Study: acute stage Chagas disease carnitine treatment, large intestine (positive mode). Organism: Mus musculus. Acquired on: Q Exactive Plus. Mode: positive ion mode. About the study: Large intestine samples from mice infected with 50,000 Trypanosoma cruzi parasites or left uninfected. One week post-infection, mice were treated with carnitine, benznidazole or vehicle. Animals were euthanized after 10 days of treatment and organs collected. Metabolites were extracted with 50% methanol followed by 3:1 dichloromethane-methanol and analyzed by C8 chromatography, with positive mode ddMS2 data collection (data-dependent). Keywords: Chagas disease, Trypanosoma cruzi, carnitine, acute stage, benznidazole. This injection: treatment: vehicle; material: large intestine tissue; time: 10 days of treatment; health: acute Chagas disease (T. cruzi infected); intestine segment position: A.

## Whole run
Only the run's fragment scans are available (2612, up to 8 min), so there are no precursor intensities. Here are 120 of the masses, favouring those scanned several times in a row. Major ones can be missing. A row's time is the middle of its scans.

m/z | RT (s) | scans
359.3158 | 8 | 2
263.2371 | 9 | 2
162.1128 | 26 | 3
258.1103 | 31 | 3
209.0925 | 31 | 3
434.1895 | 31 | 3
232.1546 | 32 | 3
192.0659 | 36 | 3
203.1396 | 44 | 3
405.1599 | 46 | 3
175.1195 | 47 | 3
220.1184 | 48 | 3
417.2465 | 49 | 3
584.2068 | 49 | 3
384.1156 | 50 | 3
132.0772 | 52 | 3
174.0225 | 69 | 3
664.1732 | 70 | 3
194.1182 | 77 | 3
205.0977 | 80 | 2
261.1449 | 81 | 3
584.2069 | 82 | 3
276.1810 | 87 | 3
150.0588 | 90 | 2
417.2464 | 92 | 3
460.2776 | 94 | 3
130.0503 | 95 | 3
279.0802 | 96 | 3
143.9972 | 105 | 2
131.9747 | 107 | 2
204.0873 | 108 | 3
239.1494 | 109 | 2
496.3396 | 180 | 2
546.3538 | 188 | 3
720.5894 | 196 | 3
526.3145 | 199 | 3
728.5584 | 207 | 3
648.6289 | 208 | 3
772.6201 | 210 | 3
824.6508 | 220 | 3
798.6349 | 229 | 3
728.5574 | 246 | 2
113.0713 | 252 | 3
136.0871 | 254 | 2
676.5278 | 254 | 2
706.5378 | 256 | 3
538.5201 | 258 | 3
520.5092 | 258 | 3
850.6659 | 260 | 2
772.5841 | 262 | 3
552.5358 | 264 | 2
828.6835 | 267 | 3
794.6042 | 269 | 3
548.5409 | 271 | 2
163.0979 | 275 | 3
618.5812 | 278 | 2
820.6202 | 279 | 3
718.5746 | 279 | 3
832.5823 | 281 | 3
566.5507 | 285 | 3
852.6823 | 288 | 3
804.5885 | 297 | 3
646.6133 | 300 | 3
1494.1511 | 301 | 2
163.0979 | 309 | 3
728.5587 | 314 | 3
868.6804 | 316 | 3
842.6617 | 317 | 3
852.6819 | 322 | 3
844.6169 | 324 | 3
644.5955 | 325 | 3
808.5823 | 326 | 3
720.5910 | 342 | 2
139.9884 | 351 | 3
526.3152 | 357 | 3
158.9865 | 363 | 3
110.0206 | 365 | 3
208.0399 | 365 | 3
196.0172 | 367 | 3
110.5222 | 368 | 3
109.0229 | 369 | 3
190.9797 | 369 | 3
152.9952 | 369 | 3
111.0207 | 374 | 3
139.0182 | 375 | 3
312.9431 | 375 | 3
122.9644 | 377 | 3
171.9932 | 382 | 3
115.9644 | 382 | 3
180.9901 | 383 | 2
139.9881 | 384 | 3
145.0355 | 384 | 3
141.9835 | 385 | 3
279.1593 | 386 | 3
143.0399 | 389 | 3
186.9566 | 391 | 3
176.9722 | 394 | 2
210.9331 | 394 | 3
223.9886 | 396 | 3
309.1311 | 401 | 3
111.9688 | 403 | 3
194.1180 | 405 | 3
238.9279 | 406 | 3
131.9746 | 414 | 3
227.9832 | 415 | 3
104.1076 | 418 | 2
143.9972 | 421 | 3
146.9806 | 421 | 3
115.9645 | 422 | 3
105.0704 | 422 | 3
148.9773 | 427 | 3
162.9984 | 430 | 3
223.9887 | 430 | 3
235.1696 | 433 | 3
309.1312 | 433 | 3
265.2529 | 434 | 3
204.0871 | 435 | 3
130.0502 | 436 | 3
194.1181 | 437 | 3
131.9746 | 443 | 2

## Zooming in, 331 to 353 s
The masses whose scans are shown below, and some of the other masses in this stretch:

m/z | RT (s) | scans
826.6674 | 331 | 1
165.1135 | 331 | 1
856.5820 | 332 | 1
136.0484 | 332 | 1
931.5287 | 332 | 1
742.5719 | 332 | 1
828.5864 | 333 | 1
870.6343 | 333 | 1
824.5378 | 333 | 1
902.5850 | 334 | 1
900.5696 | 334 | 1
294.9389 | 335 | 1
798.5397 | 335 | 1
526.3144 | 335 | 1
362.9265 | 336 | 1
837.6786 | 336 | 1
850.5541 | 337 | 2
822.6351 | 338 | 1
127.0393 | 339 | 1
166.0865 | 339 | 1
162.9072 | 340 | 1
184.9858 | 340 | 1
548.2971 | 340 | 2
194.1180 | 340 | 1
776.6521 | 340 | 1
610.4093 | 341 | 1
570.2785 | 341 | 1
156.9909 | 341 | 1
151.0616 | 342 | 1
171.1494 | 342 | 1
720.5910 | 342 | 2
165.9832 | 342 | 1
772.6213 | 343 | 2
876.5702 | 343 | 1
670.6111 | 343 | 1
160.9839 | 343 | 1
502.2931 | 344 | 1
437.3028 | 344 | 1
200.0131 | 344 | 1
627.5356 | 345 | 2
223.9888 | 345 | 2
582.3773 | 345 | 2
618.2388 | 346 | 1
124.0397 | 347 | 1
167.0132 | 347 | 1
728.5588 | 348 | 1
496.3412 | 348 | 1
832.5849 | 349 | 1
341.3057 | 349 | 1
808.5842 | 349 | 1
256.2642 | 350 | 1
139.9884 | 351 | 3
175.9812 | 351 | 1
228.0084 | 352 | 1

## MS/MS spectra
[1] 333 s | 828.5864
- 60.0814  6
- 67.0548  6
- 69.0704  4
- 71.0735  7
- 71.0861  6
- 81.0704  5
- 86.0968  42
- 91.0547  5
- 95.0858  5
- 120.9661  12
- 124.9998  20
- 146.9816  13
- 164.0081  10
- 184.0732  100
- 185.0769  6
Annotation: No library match. Formula: undetermined. Fragments with one fitting formula: 95.0858 C7H11+, 91.0547 C7H7+, 86.0968 C5H12N+, 81.0704 C6H9+, 71.0861 C5H11+, 67.0548 C5H7+, 60.0814 C3H10N+.

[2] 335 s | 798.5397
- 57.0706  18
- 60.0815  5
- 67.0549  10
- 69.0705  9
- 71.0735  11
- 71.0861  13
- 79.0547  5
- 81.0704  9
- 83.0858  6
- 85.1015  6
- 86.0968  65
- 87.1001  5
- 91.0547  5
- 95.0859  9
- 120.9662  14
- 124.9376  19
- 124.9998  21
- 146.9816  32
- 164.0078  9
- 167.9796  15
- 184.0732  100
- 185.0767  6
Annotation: Composition C45H78NNaO7P+; not identified further. Estimated probability 0.90. Likely class: Glycerophospholipids. Another ion of the same compound would help confirm this.
Fragment ions:
- 57.0706: C4H9+
- 60.0815: C3H10N+
- 67.0549: C5H7+
- 69.0705: C5H9+
- 71.0861: C5H11+
- 79.0547: C6H7+
- 81.0704: C6H9+
- 83.0858: C6H11+
- 85.1015: C6H13+
- 86.0968: C5H12N+
- 91.0547: C7H7+
- 95.0859: C7H11+
- 146.9816: C2H5NaO4P+
- 164.0078: C2H8NNaO4P+

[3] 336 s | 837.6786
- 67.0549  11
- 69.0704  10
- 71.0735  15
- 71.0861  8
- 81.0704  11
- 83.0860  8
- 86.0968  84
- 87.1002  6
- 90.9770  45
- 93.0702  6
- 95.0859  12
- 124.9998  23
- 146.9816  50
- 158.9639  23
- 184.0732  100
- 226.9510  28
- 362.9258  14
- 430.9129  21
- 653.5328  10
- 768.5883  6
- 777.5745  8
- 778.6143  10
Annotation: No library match. Formula: undetermined. Fragments with one fitting formula: 95.0859 C7H11+, 93.0702 C7H9+, 86.0968 C5H12N+, 83.0860 C6H11+, 81.0704 C6H9+, 71.0861 C5H11+, 69.0704 C5H9+, 67.0549 C5H7+.

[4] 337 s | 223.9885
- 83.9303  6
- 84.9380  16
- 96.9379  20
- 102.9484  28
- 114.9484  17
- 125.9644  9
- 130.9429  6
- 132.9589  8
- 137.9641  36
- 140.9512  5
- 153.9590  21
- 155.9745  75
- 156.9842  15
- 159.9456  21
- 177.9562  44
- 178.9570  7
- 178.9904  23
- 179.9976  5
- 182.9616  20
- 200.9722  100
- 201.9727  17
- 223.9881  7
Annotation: Reads as inorganic or metal-containing ion. Estimated probability 0.80.

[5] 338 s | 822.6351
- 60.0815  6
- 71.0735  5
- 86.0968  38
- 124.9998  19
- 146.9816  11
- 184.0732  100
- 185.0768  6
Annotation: Probably PC O-40:5, C48H88NO7P, as [M+H]+. Estimated probability 0.89.
Fragment ions:
- 60.0815: C3H10N+
- 86.0968: C5H12N+
- 124.9998: C2H6O4P+
- 184.0732: C5H15NO4P+

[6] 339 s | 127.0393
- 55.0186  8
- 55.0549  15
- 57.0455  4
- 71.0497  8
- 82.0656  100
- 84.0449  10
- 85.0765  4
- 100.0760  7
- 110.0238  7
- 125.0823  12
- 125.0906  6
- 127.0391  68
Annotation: Tentative composition C6H7O3+. Much of the strong signal is not assigned to this ion.

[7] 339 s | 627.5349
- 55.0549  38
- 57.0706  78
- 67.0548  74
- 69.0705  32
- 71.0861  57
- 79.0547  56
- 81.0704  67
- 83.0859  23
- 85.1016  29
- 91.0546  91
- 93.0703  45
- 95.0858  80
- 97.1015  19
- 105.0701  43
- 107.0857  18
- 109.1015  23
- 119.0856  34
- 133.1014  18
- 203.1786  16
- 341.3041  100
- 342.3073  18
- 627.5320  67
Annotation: Tentative composition C41H71O4+. Estimated probability 0.51.
Fragment ions:
- 55.0549: C4H7+
- 57.0706: C4H9+
- 67.0548: C5H7+
- 69.0705: C5H9+
- 71.0861: C5H11+
- 79.0547: C6H7+
- 81.0704: C6H9+
- 83.0859: C6H11+
- 85.1016: C6H13+
- 91.0546: C7H7+
- 93.0703: C7H9+
- 95.0858: C7H11+
- 97.1015: C7H13+
- 105.0701: C8H9+
- 107.0857: C8H11+
- 109.1015: C8H13+
- 119.0856: C9H11+
- 133.1014: C10H13+
- 341.3041: C21H41O3+
- 627.5320: C41H71O4+ precursor

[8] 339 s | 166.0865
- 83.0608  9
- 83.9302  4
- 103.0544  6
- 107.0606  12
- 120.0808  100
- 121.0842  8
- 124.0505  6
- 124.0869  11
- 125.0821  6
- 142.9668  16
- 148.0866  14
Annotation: Likely Phenylalanine, NC(Cc1ccccc1)C(=O)O (C9H11NO2, [M+H]+). Estimated probability 0.86. Likely class: Carboxylic acids and derivatives.
Fragment ions:
- 103.0544: C8H7+ (CH5NO2 lost)
- 120.0808: C8H10N+ phenylalanine immonium
Ranked candidates for C9H11NO2 [M+H]+:
- 86% Phenylalanine, NC(Cc1ccccc1)C(=O)O
- 14% none of these

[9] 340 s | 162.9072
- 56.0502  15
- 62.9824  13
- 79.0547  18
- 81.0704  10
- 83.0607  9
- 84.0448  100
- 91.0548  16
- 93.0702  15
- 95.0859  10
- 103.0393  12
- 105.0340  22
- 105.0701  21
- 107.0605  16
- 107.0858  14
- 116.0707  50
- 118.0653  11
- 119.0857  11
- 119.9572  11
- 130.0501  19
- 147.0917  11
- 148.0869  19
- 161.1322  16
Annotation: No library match. Formula: undetermined.

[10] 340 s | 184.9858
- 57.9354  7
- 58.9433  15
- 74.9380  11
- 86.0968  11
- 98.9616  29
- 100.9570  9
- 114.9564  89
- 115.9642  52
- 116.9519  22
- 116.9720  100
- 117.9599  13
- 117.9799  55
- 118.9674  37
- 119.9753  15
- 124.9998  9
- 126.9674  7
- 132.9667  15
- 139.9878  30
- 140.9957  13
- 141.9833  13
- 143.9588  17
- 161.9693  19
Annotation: Reads as inorganic or metal-containing ion. Estimated probability 0.80.

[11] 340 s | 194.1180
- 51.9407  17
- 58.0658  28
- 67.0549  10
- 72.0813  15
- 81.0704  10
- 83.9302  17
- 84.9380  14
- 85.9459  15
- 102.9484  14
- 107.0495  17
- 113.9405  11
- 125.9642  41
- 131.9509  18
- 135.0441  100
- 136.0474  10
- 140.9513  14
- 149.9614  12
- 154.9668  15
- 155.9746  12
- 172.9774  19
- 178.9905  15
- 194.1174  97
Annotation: Likely formula C11H15NO2 ([M+H]+, ion C11H16NO2+).

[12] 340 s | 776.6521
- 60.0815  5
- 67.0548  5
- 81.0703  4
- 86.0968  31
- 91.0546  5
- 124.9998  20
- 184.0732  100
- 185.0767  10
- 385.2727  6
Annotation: Probably PC O-36:0, C44H90NO7P, as [M+H]+. Estimated probability 0.75.
Fragment ions:
- 60.0815: C3H10N+
- 67.0548: C5H7+
- 81.0703: C6H9+
- 86.0968: C5H12N+
- 91.0546: C7H7+
- 124.9998: C2H6O4P+
- 184.0732: C5H15NO4P+

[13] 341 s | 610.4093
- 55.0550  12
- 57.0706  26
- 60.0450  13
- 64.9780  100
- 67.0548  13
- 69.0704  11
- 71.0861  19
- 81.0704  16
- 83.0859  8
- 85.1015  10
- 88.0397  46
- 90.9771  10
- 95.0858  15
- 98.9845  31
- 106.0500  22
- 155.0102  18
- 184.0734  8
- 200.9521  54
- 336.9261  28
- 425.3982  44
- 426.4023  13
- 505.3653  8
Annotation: Probably LPS 24:0, C30H60NO9P, as [M+H]+. Estimated probability 0.75.
Fragment ions:
- 55.0550: C4H7+
- 57.0706: C4H9+
- 60.0450: C2H6NO+
- 67.0548: C5H7+
- 69.0704: C5H9+
- 71.0861: C5H11+
- 81.0704: C6H9+
- 83.0859: C6H11+
- 85.1015: C6H13+
- 88.0397: C3H6NO2+
- 95.0858: C7H11+
- 98.9845: H4O4P+
- 106.0500: C3H8NO3+
- 155.0102: C3H8O5P+
- 184.0734: C5H15NO4P+
- 425.3982: C27H53O3+ (C3H8NO6P lost)
- 505.3653: C27H54O6P+ (C3H7NO3 lost)

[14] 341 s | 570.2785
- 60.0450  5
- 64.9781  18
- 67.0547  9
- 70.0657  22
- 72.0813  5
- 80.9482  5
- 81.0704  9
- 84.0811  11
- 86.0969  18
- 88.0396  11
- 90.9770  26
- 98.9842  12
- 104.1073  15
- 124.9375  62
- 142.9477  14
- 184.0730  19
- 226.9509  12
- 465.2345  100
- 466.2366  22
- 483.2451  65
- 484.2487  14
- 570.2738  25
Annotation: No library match. Formula: undetermined. Fragments with one fitting formula: 104.1073 C5H14NO+, 88.0396 C3H6NO2+, 86.0969 C5H12N+, 84.0811 C5H10N+, 81.0704 C6H9+, 70.0657 C4H8N+, 67.0547 C5H7+.

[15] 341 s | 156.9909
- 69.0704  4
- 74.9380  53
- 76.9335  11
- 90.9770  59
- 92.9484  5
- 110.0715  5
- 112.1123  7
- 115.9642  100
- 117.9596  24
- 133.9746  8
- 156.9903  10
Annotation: Reads as inorganic or metal-containing ion. This scan alone may not settle the call. Estimated probability 0.78.

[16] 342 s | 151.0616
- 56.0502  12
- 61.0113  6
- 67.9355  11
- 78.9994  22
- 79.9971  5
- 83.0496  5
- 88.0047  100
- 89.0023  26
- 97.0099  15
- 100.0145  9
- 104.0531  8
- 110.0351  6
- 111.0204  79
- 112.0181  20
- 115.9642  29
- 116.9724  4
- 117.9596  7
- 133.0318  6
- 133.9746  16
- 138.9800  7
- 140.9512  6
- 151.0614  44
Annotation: Tentative composition C6H7N4O+. This scan alone may not settle the call.

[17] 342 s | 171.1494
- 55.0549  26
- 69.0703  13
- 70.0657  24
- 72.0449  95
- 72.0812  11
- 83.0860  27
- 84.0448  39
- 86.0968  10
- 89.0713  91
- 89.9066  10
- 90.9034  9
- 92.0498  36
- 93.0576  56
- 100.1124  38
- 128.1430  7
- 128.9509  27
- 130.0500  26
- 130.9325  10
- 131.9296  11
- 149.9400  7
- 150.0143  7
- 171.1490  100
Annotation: Likely formula C9H18N2O ([M+H]+, ion C9H19N2O+). Estimated probability 0.85.
Fragment ions:
- 55.0549: C4H7+ (C5H12N2O lost)
- 69.0703: C5H9+ (C4H10N2O lost)
- 70.0657: C4H8N+ (C5H11NO lost)
- 72.0449: C3H6NO+ (C6H13N lost)
- 72.0812: C4H10N+ (C5H9NO lost)
- 83.0860: C6H11+ (C3H8N2O lost)
- 84.0448: C4H6NO+ (C5H13N lost)
- 86.0968: C5H12N+ (C4H7NO lost)
- 89.0713: C3H9N2O+ (C6H10 lost)
- 92.0498: C6H6N+
- 93.0576: C6H7N+•
- 100.1124: C6H14N+ (C3H5NO lost)
- 128.1430: C8H18N+ (HNCO lost)
- 171.1490: C9H19N2O+ precursor
Ranked candidates for C9H18N2O [M+H]+:
- 30% 3-Cyclohexyl-1,1-dimethylurea, CN(C)C(=O)NC1CCCCC1
- 70% none of these

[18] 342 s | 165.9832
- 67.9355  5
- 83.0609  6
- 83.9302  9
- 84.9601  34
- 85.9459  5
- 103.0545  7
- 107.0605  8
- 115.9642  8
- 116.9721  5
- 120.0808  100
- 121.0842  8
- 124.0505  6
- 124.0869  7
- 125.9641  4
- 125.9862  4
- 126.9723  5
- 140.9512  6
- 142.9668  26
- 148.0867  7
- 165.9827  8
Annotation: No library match. Formula: undetermined.

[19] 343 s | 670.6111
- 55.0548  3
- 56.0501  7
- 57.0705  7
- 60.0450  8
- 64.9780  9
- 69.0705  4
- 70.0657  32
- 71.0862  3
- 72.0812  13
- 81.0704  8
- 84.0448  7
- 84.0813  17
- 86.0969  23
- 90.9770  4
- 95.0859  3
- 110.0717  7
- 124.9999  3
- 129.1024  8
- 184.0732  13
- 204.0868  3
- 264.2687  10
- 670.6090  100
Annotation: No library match. Candidate ion formulas, none certain: C39H80N3O5+, score 0.12. Fragments with one fitting formula: 95.0859 C7H11+, 86.0969 C5H12N+, 84.0813 C5H10N+, 84.0448 C4H6NO+, 81.0704 C6H9+, 72.0812 C4H10N+, 71.0862 C5H11+, 70.0657 C4H8N+, 69.0705 C5H9+, 60.0450 C2H6NO+, 57.0705 C4H9+, 56.0501 C3H6N+, 55.0548 C4H7+.

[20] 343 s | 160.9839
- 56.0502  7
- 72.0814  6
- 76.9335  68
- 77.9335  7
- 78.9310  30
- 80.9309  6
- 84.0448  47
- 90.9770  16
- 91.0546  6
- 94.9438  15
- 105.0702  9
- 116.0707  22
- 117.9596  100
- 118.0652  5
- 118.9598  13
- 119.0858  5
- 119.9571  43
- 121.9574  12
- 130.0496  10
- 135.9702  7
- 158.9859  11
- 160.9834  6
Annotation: Reads as inorganic or metal-containing ion. Estimated probability 0.80.

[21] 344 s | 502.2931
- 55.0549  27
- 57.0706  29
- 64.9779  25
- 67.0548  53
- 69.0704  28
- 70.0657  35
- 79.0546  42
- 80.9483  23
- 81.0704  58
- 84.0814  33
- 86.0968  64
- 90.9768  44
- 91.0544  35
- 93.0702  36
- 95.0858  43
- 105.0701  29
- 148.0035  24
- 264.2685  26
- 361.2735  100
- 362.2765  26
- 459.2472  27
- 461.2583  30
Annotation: Tentative composition C25H45NO7P+. This scan alone may not settle the call. Estimated probability 0.75.
Fragment ions:
- 55.0549: C4H7+
- 57.0706: C4H9+
- 67.0548: C5H7+
- 69.0704: C5H9+
- 70.0657: C4H8N+
- 79.0546: C6H7+
- 81.0704: C6H9+
- 84.0814: C5H10N+
- 86.0968: C5H12N+
- 91.0544: C7H7+
- 93.0702: C7H9+
- 95.0858: C7H11+
- 105.0701: C8H9+
- 264.2685: C18H34N+
- 361.2735: C23H37O3+ (C2H8NO4P lost)

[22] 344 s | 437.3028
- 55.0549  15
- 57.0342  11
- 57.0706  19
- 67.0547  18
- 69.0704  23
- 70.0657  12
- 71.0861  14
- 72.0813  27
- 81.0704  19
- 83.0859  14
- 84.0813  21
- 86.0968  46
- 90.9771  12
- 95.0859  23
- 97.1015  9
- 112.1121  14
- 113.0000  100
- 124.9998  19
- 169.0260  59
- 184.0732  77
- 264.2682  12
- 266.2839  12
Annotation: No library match. Formula: undetermined. Fragments with one fitting formula: 112.1121 C7H14N+, 97.1015 C7H13+, 95.0859 C7H11+, 86.0968 C5H12N+, 84.0813 C5H10N+, 83.0859 C6H11+, 81.0704 C6H9+, 72.0813 C4H10N+, 71.0861 C5H11+, 70.0657 C4H8N+, 69.0704 C5H9+, 67.0547 C5H7+, 57.0706 C4H9+, 57.0342 C3H5O+, 55.0549 C4H7+.

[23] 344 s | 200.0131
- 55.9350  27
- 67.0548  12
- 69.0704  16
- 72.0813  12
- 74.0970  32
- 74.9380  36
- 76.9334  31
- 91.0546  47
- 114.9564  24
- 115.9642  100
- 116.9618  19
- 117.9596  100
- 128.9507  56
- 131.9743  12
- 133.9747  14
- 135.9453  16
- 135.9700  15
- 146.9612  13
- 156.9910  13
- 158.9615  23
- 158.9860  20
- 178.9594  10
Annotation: Reads as inorganic or metal-containing ion. Estimated probability 0.80.

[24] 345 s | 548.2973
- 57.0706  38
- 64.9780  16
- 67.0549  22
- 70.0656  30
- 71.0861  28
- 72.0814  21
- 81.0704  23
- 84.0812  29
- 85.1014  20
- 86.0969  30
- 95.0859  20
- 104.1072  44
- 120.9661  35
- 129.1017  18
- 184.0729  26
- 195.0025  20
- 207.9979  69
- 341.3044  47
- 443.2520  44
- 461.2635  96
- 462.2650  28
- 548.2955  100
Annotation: Probably LPS 18:0, C24H48NO9P, as [M+Na]+. Estimated probability 0.82.
Fragment ions:
- 57.0706: C4H9+
- 67.0549: C5H7+
- 70.0656: C4H8N+
- 71.0861: C5H11+
- 72.0814: C4H10N+
- 81.0704: C6H9+
- 84.0812: C5H10N+
- 85.1014: C6H13+
- 86.0969: C5H12N+
- 95.0859: C7H11+
- 104.1072: C5H14NO+
- 195.0025: C3H9NaO6P+
- 207.9979: C3H8NNaO6P+
- 341.3044: C21H41O3+
- 461.2635: C21H43NaO7P+ (C3H5NO2 lost)
- 548.2955: C24H48NNaO9P+ precursor

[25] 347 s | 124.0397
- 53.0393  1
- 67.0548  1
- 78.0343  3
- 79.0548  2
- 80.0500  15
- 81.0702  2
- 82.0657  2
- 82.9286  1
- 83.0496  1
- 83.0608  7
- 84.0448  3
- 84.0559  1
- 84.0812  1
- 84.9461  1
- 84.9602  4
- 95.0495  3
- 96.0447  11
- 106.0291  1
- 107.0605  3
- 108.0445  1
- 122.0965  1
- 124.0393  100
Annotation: [M+H]+ of C6H5NO2; a weak lead is nicotinic acid, O=C(O)c1cccnc1 or something close to it. Estimated probability 0.67. Likely class: Pyridines and derivatives.
Fragment ions:
- 53.0393: C4H5+ (C2HNO2 lost)
- 78.0343: C5H4N+ (CH2O2 lost)
- 80.0500: C5H6N+ (CO2 lost)
- 96.0447: C5H6NO+ (CO lost)
- 106.0291: C6H4NO+ (H2O lost)
- 124.0393: C6H6NO2+ precursor
Ranked candidates for C6H5NO2 [M+H]+:
- 45% nicotinic acid, O=C(O)c1cccnc1
- 7% 1,4-dihydrofuro[3,4-b]pyrrol-6-one, O=C1OCc2cc[nH]c21
- 48% none of these

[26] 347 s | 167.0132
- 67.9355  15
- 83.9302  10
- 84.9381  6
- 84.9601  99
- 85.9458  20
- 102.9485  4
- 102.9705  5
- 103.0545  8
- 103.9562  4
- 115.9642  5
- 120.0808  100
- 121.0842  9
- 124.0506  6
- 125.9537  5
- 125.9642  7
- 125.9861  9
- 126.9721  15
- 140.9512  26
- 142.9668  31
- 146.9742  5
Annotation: Reads as inorganic or metal-containing ion. Estimated probability 0.80.

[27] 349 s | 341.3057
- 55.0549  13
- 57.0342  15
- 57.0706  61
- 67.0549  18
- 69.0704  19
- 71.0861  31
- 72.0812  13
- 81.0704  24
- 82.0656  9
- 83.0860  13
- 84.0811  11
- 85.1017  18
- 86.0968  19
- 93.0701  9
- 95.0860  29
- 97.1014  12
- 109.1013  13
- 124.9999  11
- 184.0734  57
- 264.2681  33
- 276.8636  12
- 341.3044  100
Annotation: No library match. Formula: undetermined. Fragments with one fitting formula: 109.1013 C8H13+, 97.1014 C7H13+, 95.0860 C7H11+, 93.0701 C7H9+, 86.0968 C5H12N+, 85.1017 C6H13+, 84.0811 C5H10N+, 83.0860 C6H11+, 82.0656 C5H8N+, 81.0704 C6H9+, 72.0812 C4H10N+, 71.0861 C5H11+, 69.0704 C5H9+, 67.0549 C5H7+, 57.0706 C4H9+, 57.0342 C3H5O+, 55.0549 C4H7+.

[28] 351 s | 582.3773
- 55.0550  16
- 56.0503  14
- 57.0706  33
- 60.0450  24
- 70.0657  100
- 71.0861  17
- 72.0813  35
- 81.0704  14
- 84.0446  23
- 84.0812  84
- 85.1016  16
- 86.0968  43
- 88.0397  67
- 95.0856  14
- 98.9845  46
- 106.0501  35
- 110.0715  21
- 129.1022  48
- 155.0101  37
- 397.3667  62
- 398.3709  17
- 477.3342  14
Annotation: A weak lead: LPS 22:0, C28H56NO9P, [M+H]+. This scan alone may not settle the call. Estimated probability 0.53.
Fragment ions:
- 55.0550: C4H7+
- 56.0503: C3H6N+
- 57.0706: C4H9+
- 60.0450: C2H6NO+
- 70.0657: C4H8N+
- 71.0861: C5H11+
- 72.0813: C4H10N+
- 81.0704: C6H9+
- 84.0446: C4H6NO+
- 84.0812: C5H10N+
- 85.1016: C6H13+
- 86.0968: C5H12N+
- 88.0397: C3H6NO2+
- 95.0856: C7H11+
- 98.9845: H4O4P+
- 106.0501: C3H8NO3+
- 155.0101: C3H8O5P+
- 397.3667: C25H49O3+ (C3H8NO6P lost)
- 477.3342: C25H50O6P+ (C3H7NO3 lost)

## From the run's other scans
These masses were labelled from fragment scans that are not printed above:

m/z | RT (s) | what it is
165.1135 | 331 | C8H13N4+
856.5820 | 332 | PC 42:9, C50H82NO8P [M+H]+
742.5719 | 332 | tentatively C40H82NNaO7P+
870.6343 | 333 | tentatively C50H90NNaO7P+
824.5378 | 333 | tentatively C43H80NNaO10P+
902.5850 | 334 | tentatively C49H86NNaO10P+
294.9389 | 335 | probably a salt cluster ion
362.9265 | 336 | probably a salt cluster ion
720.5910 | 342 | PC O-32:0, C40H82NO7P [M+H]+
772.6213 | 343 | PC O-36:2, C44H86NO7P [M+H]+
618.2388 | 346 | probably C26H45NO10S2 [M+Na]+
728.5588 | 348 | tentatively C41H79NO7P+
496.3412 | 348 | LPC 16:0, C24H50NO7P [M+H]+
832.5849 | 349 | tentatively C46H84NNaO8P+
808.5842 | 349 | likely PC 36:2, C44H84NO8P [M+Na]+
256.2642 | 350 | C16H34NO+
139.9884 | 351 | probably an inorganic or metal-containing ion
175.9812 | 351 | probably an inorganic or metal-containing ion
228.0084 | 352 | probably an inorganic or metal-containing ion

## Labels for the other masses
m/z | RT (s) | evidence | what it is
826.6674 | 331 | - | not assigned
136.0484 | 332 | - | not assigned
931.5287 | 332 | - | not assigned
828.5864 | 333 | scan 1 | not assigned
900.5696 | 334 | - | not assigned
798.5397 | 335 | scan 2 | probably C45H78NNaO7P+
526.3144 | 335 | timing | probably [M+H]+ of the molecule that gives 548.2971 (likely LPS 18:0)
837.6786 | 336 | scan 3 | not assigned
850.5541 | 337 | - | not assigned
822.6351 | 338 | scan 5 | likely PC O-40:5, C48H88NO7P [M+H]+
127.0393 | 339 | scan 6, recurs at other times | tentatively C6H7O3+ (the spectrum may be mixed) (perhaps background, or a peak's tail)
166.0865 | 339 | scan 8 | likely Phenylalanine, C9H11NO2 [M+H]+
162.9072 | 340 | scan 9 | not assigned
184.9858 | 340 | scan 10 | probably an inorganic or metal-containing ion
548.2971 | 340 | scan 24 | likely LPS 18:0, C24H48NO9P [M+Na]+
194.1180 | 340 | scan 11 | probably C11H15NO2 [M+H]+
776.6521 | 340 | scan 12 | likely PC O-36:0, C44H90NO7P [M+H]+
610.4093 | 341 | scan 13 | likely LPS 24:0, C30H60NO9P [M+H]+
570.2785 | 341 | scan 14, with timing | probably [M+2Na-H]+ of the molecule that gives 548.2971 (likely LPS 18:0)
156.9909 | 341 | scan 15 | probably an inorganic or metal-containing ion
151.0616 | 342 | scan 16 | tentatively C6H7N4O+
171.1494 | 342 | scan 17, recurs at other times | probably C9H18N2O [M+H]+ (perhaps background, or a peak's tail)
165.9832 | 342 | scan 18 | not assigned
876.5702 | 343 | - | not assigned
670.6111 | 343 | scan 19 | not assigned
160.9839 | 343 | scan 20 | probably an inorganic or metal-containing ion
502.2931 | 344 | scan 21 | tentatively C25H45NO7P+
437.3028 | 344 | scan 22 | not assigned
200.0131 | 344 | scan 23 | probably an inorganic or metal-containing ion
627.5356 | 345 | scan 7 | tentatively C41H71O4+
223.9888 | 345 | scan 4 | probably an inorganic or metal-containing ion
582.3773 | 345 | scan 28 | tentatively LPS 22:0, C28H56NO9P [M+H]+
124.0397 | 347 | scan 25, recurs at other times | tentatively nicotinic acid or an isomer, C6H5NO2 [M+H]+ (perhaps background, or a peak's tail)
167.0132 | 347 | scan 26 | probably an inorganic or metal-containing ion
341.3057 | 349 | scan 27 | not assigned

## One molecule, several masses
- At 340 s, 3 masses probably come from one molecule, likely LPS 18:0 (C24H48NO9P): 548.2971 [M+Na]+, 526.3144 [M+H]+ and 570.2785 [M+2Na-H]+.